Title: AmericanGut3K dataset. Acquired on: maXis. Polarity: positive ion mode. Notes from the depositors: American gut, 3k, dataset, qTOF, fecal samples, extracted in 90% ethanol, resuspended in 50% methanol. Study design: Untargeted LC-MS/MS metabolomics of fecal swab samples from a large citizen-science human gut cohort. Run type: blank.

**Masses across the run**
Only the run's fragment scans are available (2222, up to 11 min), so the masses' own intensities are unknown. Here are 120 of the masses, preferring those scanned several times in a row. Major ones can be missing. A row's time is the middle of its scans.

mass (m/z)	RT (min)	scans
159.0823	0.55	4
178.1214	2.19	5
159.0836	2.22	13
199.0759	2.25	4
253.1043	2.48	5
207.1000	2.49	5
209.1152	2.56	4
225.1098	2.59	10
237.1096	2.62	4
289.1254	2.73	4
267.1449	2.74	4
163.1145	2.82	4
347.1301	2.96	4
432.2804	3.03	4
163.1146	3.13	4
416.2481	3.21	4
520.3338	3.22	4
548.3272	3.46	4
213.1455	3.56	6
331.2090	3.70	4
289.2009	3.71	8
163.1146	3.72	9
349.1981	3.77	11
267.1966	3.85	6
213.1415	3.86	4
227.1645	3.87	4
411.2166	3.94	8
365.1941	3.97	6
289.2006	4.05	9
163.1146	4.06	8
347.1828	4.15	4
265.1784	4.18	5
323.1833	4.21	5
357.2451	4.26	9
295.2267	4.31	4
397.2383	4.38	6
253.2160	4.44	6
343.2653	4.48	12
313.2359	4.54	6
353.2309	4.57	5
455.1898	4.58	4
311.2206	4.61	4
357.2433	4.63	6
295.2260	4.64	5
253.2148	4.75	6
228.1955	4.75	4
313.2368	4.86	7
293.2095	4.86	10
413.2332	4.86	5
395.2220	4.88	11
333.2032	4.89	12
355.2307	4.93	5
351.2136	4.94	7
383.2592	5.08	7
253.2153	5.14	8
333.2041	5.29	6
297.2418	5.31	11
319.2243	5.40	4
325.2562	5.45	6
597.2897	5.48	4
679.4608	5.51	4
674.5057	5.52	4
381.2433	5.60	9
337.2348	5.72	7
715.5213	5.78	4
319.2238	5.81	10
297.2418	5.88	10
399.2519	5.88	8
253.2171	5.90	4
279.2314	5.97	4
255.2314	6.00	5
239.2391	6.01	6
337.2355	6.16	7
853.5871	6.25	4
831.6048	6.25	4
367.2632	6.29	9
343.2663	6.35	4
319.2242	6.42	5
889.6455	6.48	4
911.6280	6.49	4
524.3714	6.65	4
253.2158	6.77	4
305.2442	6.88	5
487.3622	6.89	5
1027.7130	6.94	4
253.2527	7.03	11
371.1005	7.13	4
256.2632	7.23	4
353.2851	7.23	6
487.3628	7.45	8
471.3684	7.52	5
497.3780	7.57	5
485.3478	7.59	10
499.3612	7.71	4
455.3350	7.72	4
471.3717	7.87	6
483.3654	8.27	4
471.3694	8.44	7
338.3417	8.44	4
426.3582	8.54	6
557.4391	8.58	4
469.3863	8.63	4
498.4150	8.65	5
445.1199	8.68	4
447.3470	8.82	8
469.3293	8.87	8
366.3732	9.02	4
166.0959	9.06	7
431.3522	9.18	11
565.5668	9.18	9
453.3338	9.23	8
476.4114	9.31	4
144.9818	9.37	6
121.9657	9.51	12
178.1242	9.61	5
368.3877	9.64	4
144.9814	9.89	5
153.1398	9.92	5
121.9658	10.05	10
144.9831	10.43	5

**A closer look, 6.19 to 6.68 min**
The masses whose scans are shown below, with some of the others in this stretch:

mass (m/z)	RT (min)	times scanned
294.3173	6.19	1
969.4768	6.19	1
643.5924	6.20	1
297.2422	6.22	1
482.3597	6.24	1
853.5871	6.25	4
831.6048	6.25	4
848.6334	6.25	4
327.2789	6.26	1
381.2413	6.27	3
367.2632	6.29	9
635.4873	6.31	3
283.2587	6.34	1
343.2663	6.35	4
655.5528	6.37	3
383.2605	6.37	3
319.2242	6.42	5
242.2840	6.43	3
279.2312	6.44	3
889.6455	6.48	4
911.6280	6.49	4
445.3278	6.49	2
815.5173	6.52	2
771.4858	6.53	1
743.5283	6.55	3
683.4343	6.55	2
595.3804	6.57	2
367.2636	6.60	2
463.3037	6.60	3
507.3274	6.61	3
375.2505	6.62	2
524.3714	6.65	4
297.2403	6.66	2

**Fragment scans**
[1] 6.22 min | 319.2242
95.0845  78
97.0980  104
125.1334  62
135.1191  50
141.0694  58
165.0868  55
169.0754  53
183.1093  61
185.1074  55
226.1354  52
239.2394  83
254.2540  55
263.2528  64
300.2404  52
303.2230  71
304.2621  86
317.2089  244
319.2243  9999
Ion formula C18H32NaO3+; adduct and structure open. Another ion of the same compound would help confirm this.

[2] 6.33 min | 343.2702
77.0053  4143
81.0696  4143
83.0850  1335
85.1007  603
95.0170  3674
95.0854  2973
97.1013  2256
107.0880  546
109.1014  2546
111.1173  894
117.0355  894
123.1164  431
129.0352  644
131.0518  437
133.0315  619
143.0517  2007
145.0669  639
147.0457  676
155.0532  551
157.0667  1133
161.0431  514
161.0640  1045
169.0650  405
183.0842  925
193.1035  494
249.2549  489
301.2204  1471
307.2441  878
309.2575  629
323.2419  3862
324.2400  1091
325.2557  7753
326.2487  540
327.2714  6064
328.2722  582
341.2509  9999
By mass alone: 111.1173 C8H15+, 109.1014 C8H13+, 97.1013 C7H13+, 95.0854 C7H11+, 85.1007 C6H13+, 83.0850 C6H11+, 81.0696 C6H9+.

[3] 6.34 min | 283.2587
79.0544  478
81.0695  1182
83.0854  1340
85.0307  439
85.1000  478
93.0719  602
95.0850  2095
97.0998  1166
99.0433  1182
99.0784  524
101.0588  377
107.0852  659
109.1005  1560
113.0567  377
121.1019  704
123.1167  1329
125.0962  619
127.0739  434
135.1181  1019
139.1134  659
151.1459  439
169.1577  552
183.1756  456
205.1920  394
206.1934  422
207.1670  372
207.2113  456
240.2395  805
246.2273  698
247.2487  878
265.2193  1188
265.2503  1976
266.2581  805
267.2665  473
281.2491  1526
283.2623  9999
By mass alone: 83.0854 C6H11+, 81.0695 C6H9+, 79.0544 C6H7+.

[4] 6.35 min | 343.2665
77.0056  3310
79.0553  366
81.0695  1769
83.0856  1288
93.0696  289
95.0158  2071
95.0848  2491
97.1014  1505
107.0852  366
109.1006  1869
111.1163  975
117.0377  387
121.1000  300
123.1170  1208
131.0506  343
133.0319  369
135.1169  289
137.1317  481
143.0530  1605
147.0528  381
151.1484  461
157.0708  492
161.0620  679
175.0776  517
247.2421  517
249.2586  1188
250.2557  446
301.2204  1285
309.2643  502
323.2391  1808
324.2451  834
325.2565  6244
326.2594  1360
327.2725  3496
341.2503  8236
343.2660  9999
Tentative composition C20H39O2S+. (p = 0.59).
Peaks:
- 77.0056: C2H5OS+
- 81.0695: C6H9+
- 83.0856: C6H11+
- 95.0158: C2H7O2S+
- 95.0848: C7H11+
- 97.1014: C7H13+
- 107.0852: C8H11+
- 109.1006: C8H13+
- 111.1163: C8H15+
- 117.0377: C5H9OS+
- 123.1170: C9H15+
- 133.0319: C5H9O2S+
- 137.1317: C10H17+
- 143.0530: C7H11OS+
- 151.1484: C11H19+ loss of C9H20O2S
- 161.0620: C7H13O2S+ loss of C13H26
- 175.0776: C8H15O2S+ loss of C12H24
- 247.2421: C18H31+
- 249.2586: C18H33+ loss of C2H6O2S
- 301.2204: C17H33O2S+ loss of C3H6
- 325.2565: C20H37OS+ loss of H2O
- 343.2660: C20H39O2S+ (precursor)

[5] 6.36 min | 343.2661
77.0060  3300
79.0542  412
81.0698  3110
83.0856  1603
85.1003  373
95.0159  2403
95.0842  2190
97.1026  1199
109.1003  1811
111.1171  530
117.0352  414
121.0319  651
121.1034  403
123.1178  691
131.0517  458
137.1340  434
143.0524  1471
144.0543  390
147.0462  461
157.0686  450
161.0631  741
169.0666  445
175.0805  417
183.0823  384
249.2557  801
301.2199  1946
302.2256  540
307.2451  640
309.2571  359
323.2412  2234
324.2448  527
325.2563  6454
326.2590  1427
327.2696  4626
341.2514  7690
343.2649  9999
Tentative composition C20H39O2S+. (p = 0.59).
Peaks:
- 77.0060: C2H5OS+
- 79.0542: C6H7+
- 81.0698: C6H9+
- 83.0856: C6H11+
- 85.1003: C6H13+
- 95.0159: C2H7O2S+
- 109.1003: C8H13+
- 111.1171: C8H15+
- 121.0319: C4H9O2S+
- 131.0517: C6H11OS+
- 143.0524: C7H11OS+
- 147.0462: C6H11O2S+ loss of C14H28
- 157.0686: C8H13OS+ loss of C12H26O
- 161.0631: C7H13O2S+ loss of C13H26
- 183.0823: C10H15OS+
- 249.2557: C18H33+ loss of C2H6O2S
- 301.2199: C17H33O2S+ loss of C3H6
- 307.2451: C20H35S+ loss of 2 H2O
- 325.2563: C20H37OS+ loss of H2O
- 343.2649: C20H39O2S+ (precursor)

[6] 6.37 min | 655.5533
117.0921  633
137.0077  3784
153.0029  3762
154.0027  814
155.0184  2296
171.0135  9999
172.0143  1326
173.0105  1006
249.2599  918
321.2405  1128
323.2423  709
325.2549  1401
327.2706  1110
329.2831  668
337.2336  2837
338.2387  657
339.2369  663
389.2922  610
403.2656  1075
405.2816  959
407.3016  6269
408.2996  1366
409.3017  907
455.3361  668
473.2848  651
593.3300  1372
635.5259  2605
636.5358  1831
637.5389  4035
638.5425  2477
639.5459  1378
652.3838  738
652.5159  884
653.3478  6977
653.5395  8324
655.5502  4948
Neutral losses: H2O to 637.5389.

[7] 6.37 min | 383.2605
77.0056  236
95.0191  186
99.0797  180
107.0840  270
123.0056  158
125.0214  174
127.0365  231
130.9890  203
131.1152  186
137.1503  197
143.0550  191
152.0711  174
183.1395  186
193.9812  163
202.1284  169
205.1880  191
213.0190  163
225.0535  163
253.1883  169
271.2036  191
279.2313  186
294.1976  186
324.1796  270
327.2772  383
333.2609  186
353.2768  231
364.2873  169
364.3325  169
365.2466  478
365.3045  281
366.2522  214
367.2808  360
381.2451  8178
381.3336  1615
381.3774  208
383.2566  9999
Ranked ion formulas (unconfirmed): C22H39O3S+ 0.11.

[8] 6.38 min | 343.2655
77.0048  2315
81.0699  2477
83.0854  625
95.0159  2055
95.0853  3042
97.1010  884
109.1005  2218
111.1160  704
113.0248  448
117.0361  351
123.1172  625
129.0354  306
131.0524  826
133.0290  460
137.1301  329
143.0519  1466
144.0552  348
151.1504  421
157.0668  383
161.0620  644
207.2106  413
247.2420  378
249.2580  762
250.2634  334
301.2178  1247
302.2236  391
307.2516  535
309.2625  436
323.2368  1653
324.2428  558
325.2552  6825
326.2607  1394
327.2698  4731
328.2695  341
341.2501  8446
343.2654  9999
Tentative composition C20H39O2S+. (p = 0.59).
Peaks:
- 77.0048: C2H5OS+
- 81.0699: C6H9+
- 83.0854: C6H11+
- 95.0159: C2H7O2S+
- 95.0853: C7H11+
- 97.1010: C7H13+
- 109.1005: C8H13+
- 111.1160: C8H15+
- 117.0361: C5H9OS+
- 123.1172: C9H15+
- 131.0524: C6H11OS+
- 143.0519: C7H11OS+
- 157.0668: C8H13OS+ loss of C12H26O
- 161.0620: C7H13O2S+ loss of C13H26
- 207.2106: C15H27+ loss of C5H12O2S
- 247.2420: C18H31+
- 249.2580: C18H33+ loss of C2H6O2S
- 301.2178: C17H33O2S+ loss of C3H6
- 325.2552: C20H37OS+ loss of H2O
- 343.2654: C20H39O2S+ (precursor)

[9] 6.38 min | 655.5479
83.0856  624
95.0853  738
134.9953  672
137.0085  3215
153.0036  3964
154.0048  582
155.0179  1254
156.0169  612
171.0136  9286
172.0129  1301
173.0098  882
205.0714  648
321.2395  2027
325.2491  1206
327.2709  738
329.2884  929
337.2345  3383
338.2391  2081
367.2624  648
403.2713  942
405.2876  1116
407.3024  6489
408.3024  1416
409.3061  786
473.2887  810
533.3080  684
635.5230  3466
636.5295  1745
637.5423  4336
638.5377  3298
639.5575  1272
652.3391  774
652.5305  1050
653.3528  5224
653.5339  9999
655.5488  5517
By mass alone: 95.0853 C7H11+, 83.0856 C6H11+.

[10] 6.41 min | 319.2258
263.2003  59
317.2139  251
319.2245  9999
Tentative composition C20H31O3+. A better scan would help confirm this.

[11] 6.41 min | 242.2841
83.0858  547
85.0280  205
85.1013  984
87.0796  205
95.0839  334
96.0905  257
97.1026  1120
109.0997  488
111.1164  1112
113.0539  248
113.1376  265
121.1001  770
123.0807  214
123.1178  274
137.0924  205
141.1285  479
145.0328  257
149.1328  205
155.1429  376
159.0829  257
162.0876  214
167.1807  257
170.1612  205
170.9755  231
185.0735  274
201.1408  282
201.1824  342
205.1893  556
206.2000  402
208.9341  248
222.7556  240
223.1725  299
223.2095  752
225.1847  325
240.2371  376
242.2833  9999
Ion formula C16H36N+; adduct and structure open.

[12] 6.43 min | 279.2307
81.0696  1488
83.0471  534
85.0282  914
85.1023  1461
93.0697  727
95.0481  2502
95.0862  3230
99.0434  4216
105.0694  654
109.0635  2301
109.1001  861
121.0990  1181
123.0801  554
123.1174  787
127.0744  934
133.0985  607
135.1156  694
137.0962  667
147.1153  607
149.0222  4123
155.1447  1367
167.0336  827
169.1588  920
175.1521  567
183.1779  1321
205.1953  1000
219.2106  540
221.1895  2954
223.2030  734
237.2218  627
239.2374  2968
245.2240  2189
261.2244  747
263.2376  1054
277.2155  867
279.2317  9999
Tentative composition C18H31O2+. A better scan would help confirm this. (p = 0.84).
Peaks:
- 81.0696: C6H9+ loss of C12H22O2
- 85.0282: C4H5O2+ loss of C14H26
- 93.0697: C7H9+ loss of C11H22O2
- 95.0481: C6H7O+ loss of C12H24O
- 95.0862: C7H11+ loss of C11H20O2
- 99.0434: C5H7O2+ loss of C13H24
- 105.0694: C8H9+ loss of C10H22O2
- 109.0635: C7H9O+ loss of C11H22O
- 109.1001: C8H13+ loss of C10H18O2
- 123.0801: C8H11O+ loss of C10H20O
- 123.1174: C9H15+ loss of C9H16O2
- 127.0744: C7H11O2+ loss of C11H20
- 135.1156: C10H15+ loss of C8H16O2
- 137.0962: C9H13O+ loss of C9H18O
- 169.1588: C11H21O+ loss of C7H10O
- 205.1953: C15H25+ loss of C3H6O2
- 219.2106: C16H27+ loss of C2H4O2
- 221.1895: C15H25O+ loss of C3H6O
- 237.2218: C16H29O+ loss of C2H2O
- 279.2317: C18H31O2+ (precursor)

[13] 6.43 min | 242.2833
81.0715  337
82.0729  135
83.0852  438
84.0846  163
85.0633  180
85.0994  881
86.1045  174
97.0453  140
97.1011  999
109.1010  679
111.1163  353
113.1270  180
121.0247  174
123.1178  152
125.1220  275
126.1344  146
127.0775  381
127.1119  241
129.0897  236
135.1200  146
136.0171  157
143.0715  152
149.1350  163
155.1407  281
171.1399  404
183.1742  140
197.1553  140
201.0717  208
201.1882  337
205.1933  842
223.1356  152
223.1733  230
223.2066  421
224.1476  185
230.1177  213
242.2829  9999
Tentative composition C16H36N+.

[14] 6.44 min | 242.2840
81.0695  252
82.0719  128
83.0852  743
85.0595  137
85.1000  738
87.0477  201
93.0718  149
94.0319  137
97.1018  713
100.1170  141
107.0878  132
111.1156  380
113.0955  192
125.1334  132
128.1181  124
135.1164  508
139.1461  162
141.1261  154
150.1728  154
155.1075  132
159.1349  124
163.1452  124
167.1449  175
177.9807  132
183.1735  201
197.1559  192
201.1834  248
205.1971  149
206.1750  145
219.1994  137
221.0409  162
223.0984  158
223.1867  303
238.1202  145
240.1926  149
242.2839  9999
Ion formula C16H36N+; adduct and structure open.

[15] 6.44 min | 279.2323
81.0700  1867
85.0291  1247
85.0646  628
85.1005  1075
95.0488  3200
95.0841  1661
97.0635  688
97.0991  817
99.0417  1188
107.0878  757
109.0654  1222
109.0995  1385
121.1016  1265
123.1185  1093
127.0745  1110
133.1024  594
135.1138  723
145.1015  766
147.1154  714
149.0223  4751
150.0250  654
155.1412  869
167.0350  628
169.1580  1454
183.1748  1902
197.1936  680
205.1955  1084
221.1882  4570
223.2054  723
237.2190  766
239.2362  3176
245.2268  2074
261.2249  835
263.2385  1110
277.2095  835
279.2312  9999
Tentative composition C18H31O2+. A better scan would help confirm this. (p = 0.87).
Peaks:
- 81.0700: C6H9+ loss of C12H22O2
- 85.0291: C4H5O2+ loss of C14H26
- 85.0646: C5H9O+ loss of C13H22O
- 85.1005: C6H13+ loss of C12H18O2
- 95.0488: C6H7O+ loss of C12H24O
- 109.0654: C7H9O+ loss of C11H22O
- 121.1016: C9H13+ loss of C9H18O2
- 127.0745: C7H11O2+ loss of C11H20
- 145.1015: C11H13+
- 169.1580: C11H21O+ loss of C7H10O
- 183.1748: C12H23O+ loss of C6H8O
- 205.1955: C15H25+ loss of C3H6O2
- 221.1882: C15H25O+ loss of C3H6O
- 223.2054: C15H27O+ loss of C3H4O
- 279.2312: C18H31O2+ (precursor)

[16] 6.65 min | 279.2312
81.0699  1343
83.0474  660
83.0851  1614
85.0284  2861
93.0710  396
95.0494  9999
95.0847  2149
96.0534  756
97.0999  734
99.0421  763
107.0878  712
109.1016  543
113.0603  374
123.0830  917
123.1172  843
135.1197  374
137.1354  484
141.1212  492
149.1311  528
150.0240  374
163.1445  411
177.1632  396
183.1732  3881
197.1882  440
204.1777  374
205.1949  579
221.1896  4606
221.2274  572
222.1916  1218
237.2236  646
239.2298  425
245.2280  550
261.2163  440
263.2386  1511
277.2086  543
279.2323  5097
Ion formula C18H31O2+; adduct and structure open. (p = 0.98).
Peaks:
- 81.0699: C6H9+ loss of C12H22O2
- 83.0851: C6H11+ loss of C12H20O2
- 85.0284: C4H5O2+ loss of C14H26
- 95.0494: C6H7O+ loss of C12H24O
- 95.0847: C7H11+ loss of C11H20O2
- 109.1016: C8H13+ loss of C10H18O2
- 123.1172: C9H15+ loss of C9H16O2
- 183.1732: C12H23O+ loss of C6H8O
- 205.1949: C15H25+ loss of C3H6O2
- 221.1896: C15H25O+ loss of C3H6O
- 279.2323: C18H31O2+ (precursor)

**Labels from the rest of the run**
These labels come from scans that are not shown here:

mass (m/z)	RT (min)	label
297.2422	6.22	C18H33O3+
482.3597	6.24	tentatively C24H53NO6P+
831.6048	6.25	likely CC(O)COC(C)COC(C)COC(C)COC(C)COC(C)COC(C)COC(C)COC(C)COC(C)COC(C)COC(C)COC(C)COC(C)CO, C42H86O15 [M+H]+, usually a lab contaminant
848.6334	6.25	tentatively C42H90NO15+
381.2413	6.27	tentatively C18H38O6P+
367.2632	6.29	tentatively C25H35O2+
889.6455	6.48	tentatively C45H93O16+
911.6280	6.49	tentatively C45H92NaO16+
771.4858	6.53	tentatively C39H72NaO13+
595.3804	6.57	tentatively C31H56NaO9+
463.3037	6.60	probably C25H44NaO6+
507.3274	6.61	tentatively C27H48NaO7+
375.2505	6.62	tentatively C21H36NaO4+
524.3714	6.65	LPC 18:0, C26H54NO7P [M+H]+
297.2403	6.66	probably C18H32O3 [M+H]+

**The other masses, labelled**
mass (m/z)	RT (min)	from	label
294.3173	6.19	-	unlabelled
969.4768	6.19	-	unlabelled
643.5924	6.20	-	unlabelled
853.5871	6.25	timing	probably [M+Na]+ of the molecule that gives 831.6048 (C42H86O15), usually a lab contaminant
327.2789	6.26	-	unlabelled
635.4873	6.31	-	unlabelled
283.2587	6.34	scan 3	unlabelled
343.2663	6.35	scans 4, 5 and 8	tentatively C20H39O2S+
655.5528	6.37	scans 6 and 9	unlabelled
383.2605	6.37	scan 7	unlabelled
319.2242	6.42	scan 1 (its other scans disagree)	probably C18H32NaO3+
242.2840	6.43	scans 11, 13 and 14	probably C16H36N+
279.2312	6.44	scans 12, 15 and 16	tentatively C18H31O2+
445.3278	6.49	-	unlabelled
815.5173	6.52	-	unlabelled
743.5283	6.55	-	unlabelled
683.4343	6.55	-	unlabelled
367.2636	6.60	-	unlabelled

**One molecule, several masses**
- At 6.25 min, 2 masses probably come from one molecule, likely CC(O)COC(C)COC(C)COC(C)COC(C)COC(C)COC(C)COC(C)COC(C)COC(C)COC(C)COC(C)COC(C)COC(C)CO (C42H86O15), usually a lab contaminant: 831.6048 [M+H]+ and 853.5871 [M+Na]+.